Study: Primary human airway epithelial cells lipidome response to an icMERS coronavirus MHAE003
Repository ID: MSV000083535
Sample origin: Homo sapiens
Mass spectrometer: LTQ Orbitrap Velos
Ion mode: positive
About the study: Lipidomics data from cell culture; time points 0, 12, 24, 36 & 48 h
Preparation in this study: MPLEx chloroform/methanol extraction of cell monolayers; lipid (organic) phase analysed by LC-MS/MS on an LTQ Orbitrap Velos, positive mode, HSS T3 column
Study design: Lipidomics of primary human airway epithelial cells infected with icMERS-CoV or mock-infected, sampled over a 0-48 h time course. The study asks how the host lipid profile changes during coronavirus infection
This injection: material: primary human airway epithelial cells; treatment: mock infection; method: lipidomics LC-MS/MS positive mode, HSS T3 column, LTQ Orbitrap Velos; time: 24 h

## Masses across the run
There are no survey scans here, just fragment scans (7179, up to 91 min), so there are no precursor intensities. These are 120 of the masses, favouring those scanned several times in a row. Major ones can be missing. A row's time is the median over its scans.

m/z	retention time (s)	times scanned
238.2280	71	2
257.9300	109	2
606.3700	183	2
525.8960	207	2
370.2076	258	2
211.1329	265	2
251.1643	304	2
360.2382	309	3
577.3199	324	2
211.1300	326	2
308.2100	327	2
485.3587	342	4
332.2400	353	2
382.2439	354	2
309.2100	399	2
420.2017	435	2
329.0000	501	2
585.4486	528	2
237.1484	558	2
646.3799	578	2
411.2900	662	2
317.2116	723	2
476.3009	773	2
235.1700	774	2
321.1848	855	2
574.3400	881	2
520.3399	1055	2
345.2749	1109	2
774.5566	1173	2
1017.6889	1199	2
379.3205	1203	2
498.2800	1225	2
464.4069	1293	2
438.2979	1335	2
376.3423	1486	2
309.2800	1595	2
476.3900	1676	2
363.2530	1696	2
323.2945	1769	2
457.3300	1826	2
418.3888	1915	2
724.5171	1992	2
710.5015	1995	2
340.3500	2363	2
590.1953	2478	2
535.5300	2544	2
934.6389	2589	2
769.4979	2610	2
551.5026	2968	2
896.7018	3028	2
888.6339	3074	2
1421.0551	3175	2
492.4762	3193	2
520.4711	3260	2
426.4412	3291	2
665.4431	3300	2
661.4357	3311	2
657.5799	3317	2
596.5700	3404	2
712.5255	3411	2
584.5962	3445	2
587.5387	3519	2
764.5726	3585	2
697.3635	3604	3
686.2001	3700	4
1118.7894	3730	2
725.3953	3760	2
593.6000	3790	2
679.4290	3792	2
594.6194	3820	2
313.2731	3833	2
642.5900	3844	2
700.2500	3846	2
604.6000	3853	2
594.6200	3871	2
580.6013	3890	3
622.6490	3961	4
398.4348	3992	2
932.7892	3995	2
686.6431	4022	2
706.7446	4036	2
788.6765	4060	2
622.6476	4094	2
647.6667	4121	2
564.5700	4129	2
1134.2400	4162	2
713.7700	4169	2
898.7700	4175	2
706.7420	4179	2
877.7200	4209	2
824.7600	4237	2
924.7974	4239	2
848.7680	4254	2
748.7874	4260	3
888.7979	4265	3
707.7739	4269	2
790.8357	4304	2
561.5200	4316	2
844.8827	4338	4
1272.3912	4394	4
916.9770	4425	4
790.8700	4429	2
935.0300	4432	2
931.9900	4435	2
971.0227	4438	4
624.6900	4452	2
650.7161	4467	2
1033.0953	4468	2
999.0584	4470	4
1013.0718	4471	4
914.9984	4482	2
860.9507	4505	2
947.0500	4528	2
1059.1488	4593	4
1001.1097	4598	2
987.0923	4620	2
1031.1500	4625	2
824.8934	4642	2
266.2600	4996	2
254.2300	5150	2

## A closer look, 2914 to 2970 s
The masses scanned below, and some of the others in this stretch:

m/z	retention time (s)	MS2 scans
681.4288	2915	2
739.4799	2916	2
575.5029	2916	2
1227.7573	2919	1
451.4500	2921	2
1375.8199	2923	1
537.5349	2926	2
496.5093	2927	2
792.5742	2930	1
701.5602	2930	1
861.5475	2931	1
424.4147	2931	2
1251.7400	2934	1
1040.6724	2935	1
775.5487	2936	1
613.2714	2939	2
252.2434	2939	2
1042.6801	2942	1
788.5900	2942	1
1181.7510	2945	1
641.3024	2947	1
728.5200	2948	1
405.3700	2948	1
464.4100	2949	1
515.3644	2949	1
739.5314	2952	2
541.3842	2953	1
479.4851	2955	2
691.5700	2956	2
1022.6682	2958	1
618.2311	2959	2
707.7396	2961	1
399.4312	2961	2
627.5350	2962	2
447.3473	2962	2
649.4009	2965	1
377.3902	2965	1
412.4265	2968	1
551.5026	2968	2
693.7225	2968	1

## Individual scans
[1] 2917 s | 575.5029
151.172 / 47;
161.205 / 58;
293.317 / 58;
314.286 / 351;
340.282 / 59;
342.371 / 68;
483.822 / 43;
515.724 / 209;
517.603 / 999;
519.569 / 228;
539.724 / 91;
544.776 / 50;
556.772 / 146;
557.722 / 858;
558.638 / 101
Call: The ion is C37H67O4+. A better scan would help confirm this.

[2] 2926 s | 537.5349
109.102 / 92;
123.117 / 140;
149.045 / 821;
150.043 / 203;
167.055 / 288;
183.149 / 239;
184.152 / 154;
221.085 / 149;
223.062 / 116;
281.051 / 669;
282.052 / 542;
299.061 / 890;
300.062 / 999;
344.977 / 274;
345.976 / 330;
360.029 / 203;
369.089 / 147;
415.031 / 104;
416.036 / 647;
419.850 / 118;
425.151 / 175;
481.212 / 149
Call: By mass alone: 123.117 C9H15+, 109.102 C8H13+.

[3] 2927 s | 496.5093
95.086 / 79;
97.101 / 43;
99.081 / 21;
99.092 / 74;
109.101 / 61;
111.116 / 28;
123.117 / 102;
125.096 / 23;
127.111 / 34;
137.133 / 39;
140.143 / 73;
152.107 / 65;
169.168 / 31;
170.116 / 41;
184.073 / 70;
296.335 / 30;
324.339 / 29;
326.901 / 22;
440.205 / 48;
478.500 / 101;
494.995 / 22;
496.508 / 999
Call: Formula C32H65NO2 ([M+H]+), rings plus double bonds: 1. No structure assigned.
Peak formulas, by exact mass:
- 496.508: precursor
- 478.500: C32H64NO+ loss of H2O
- 140.143: C9H18N+
- 137.133: C10H17+
- 127.111: C8H15O+
- 125.096: C8H13O+
- 123.117: C9H15+
- 111.116: C8H15+
- 109.101: C8H13+
- 99.081: C6H11O+
- 97.101: C7H13+
- 95.086: C7H11+

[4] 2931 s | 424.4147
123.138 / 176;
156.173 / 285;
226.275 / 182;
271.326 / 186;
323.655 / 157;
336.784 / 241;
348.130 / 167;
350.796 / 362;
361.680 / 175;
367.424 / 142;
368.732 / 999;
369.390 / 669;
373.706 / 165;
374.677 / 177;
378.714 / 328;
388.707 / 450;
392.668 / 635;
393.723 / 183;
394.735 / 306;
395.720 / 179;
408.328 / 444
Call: The ion is C27H54NO2+. A better scan would help confirm this. Some main peaks are unassigned, so the spectrum may be mixed.

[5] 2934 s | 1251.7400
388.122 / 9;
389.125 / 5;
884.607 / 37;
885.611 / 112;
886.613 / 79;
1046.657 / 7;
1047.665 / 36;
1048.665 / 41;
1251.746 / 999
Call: Best ion formula, uncertain: C60H110N2NaO23+. What was isolated is the M+2 isotope of that ion. Confidence 0.66.

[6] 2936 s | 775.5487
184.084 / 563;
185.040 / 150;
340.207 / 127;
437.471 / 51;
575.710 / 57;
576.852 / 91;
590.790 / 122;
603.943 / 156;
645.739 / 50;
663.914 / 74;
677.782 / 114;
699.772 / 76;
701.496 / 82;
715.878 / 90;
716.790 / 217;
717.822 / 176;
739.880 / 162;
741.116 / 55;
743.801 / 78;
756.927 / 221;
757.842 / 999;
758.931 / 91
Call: Best ion formula, uncertain: C42H80O10P+. A better scan would help confirm this. Some main peaks are unassigned, so the spectrum may be mixed.

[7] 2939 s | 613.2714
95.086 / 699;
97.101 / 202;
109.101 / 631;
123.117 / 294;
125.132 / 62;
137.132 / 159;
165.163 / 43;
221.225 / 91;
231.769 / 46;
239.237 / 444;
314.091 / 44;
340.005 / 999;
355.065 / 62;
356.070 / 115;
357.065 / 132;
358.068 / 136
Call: By mass alone: 137.132 C10H17+, 125.132 C9H17+, 123.117 C9H15+, 109.101 C8H13+, 97.101 C7H13+, 95.086 C7H11+.

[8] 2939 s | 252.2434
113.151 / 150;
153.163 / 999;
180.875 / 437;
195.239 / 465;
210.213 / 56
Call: The ion is C15H30N3+. A better scan would help confirm this. Some main peaks are unassigned, so the spectrum may be mixed.

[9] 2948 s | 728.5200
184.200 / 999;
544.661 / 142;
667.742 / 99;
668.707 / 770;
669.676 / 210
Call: Best ion formula, uncertain: C40H75NO8P+. A better scan would help confirm this. Some main peaks are unassigned, so the spectrum may be mixed.

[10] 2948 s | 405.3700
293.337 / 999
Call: Best ion formula, uncertain: C25H50NaO2+.

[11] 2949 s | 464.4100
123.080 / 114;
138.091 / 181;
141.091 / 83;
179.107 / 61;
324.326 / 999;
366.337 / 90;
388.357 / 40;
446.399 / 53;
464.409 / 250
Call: Likely formula C29H53NO3 ([M+H]+, ion C29H54NO3+). Confidence 0.82.
Peak formulas, by exact mass:
- 464.409: precursor
- 446.399: C29H52NO2+ loss of H2O
- 388.357: C26H46NO+ loss of C3H8O2
- 366.337: C23H44NO2+ loss of C6H10O
- 324.326: C21H42NO+
- 179.107: C11H15O2+
- 141.091: C8H13O2+
- 138.091: C8H12NO+
- 123.080: C8H11O+

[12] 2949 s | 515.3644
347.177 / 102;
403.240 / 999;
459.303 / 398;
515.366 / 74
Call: Tentatively Irgafos 38, CCOP(Oc1c(C)cc(C(C)(C)C)cc1C(C)(C)C)Oc1c(C)cc(C(C)(C)C)cc1C(C)(C)C or a related isomer (C32H51O3P, [M+H]+). Confidence 0.52. Class: Benzene and substituted derivatives.
Peak formulas, by exact mass:
- 515.366: precursor
- 459.303: C28H44O3P+ loss of C4H8
- 403.240: C24H36O3P+
- 347.177: C20H28O3P+
Structure candidates for C32H51O3P [M+H]+, most likely first:
- Irgafos 38, CCOP(Oc1c(C)cc(C(C)(C)C)cc1C(C)(C)C)Oc1c(C)cc(C(C)(C)C)cc1C(C)(C)C 21%
- CCCCOP(Oc1ccc(C(C)(C)C)cc1C(C)(C)C)Oc1ccc(C(C)(C)C)cc1C(C)(C)C (in silico) 7%
- tert-butyl bis(2,4-ditert-butylphenyl) phosphite, CC(C)(C)OP(Oc1ccc(C(C)(C)C)cc1C(C)(C)C)Oc1ccc(C(C)(C)C)cc1C(C)(C)C 7%
- not listed 65%

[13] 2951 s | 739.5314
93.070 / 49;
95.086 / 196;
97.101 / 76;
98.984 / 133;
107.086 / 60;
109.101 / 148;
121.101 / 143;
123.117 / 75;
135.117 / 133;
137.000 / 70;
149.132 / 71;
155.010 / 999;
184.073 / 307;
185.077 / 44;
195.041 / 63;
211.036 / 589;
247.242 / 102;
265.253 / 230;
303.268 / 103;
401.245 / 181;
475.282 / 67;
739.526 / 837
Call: By mass alone: 149.132 C11H17+, 135.117 C10H15+, 123.117 C9H15+, 121.101 C9H13+, 109.101 C8H13+, 107.086 C8H11+, 97.101 C7H13+, 95.086 C7H11+.

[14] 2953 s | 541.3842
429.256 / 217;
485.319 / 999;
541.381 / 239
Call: Best ion formula, uncertain: C34H54O3P+. Confidence 0.52.
Peak formulas, by exact mass:
- 541.381: precursor
- 485.319: C30H46O3P+ loss of C4H8
- 429.256: C26H38O3P+

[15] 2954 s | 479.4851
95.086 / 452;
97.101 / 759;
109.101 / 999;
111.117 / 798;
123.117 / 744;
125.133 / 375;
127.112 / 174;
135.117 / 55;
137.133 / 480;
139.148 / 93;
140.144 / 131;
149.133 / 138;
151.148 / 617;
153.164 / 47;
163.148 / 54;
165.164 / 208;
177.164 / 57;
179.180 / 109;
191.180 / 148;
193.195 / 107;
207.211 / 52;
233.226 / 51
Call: A weak lead: FA 32:1, C32H62O2, [M+H]+. A better scan would help confirm this. Confidence 0.59.
Peak formulas, by exact mass:
- 233.226: C17H29+
- 207.211: C15H27+
- 193.195: C14H25+
- 191.180: C14H23+
- 179.180: C13H23+
- 177.164: C13H21+
- 165.164: C12H21+
- 163.148: C12H19+
- 153.164: C11H21+
- 151.148: C11H19+
- 149.133: C11H17+
- 139.148: C10H19+
- 137.133: C10H17+
- 135.117: C10H15+
- 127.112: C8H15O+
- 125.133: C9H17+
- 123.117: C9H15+
- 111.117: C8H15+
- 109.101: C8H13+
- 97.101: C7H13+
- 95.086: C7H11+

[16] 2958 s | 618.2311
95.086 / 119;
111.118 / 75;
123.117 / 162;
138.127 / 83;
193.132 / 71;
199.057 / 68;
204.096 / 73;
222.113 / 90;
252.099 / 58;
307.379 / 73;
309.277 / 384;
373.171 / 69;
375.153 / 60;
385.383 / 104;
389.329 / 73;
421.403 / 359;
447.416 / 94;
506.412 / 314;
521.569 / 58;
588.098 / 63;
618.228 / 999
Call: By mass alone: 138.127 C9H16N+, 123.117 C9H15+, 111.118 C8H15+, 95.086 C7H11+.

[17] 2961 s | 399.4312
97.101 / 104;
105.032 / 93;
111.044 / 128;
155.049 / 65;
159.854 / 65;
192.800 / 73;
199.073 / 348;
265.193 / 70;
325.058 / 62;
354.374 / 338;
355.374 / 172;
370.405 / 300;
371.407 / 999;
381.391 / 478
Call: Losses from the precursor: C2H7N to 354.374. By mass alone: 97.101 C7H13+.

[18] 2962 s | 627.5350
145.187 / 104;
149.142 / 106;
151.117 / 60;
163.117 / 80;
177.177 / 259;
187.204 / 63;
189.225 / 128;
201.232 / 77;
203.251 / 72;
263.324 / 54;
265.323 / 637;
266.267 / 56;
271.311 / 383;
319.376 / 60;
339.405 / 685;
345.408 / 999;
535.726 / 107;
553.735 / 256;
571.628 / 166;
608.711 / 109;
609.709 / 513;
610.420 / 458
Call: The ion is C41H71O4+. A better scan would help confirm this.

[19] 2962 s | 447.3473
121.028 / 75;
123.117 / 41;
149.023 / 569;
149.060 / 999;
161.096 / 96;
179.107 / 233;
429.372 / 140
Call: Best ion formula, uncertain: C28H47O4+. Confidence 0.84.
Peak formulas, by exact mass:
- 179.107: C11H15O2+
- 161.096: C11H13O+
- 149.060: C9H9O2+
- 149.023: C8H5O3+
- 123.117: C9H15+
- 121.028: C7H5O2+

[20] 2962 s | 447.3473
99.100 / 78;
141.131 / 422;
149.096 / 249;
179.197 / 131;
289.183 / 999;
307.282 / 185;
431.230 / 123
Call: Best ion formula, uncertain: C28H47O4+.

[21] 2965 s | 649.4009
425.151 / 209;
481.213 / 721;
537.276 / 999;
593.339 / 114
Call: Losses from the precursor: C4H8 to 593.339. Formula candidates: C40H58O5P+, score 0.19.

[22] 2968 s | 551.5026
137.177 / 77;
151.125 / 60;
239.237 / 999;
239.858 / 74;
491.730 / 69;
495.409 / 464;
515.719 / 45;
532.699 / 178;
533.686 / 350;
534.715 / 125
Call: The ion is C35H67O4+.

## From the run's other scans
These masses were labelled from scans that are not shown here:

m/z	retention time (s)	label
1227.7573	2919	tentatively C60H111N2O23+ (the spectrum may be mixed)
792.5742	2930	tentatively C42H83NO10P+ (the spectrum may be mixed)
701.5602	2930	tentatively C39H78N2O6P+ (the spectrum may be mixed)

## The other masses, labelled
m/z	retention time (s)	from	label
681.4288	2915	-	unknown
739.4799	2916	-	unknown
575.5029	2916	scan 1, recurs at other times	probably C37H67O4+ (perhaps background, or a peak's tail)
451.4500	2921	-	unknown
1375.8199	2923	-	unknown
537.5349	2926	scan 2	unknown
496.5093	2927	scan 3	probably C32H65NO2 [M+H]+
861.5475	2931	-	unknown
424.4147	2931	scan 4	probably C27H54NO2+ (the spectrum may be mixed)
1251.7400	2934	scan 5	perhaps an isotope peak of C60H110N2NaO23+
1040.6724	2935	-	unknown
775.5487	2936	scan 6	tentatively C42H80O10P+ (the spectrum may be mixed)
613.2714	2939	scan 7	unknown
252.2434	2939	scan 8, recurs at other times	probably C15H30N3+ (the spectrum may be mixed) (perhaps background, or a peak's tail)
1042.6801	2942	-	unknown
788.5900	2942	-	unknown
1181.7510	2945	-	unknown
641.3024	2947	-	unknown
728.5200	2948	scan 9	tentatively C40H75NO8P+ (the spectrum may be mixed)
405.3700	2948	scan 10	tentatively C25H50NaO2+
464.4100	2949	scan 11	probably C29H53NO3 [M+H]+
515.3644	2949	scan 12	tentatively Irgafos 38 or an isomer, C32H51O3P [M+H]+, usually a lab contaminant
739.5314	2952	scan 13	unknown
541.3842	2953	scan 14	tentatively C34H54O3P+
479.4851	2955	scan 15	tentatively FA 32:1, C32H62O2 [M+H]+
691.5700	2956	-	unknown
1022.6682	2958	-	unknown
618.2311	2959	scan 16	unknown
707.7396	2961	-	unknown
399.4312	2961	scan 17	unknown
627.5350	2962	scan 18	probably C41H71O4+
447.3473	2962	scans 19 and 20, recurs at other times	tentatively C28H47O4+ (perhaps background, or a peak's tail)
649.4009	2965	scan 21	unknown
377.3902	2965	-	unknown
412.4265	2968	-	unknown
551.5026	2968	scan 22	probably C35H67O4+
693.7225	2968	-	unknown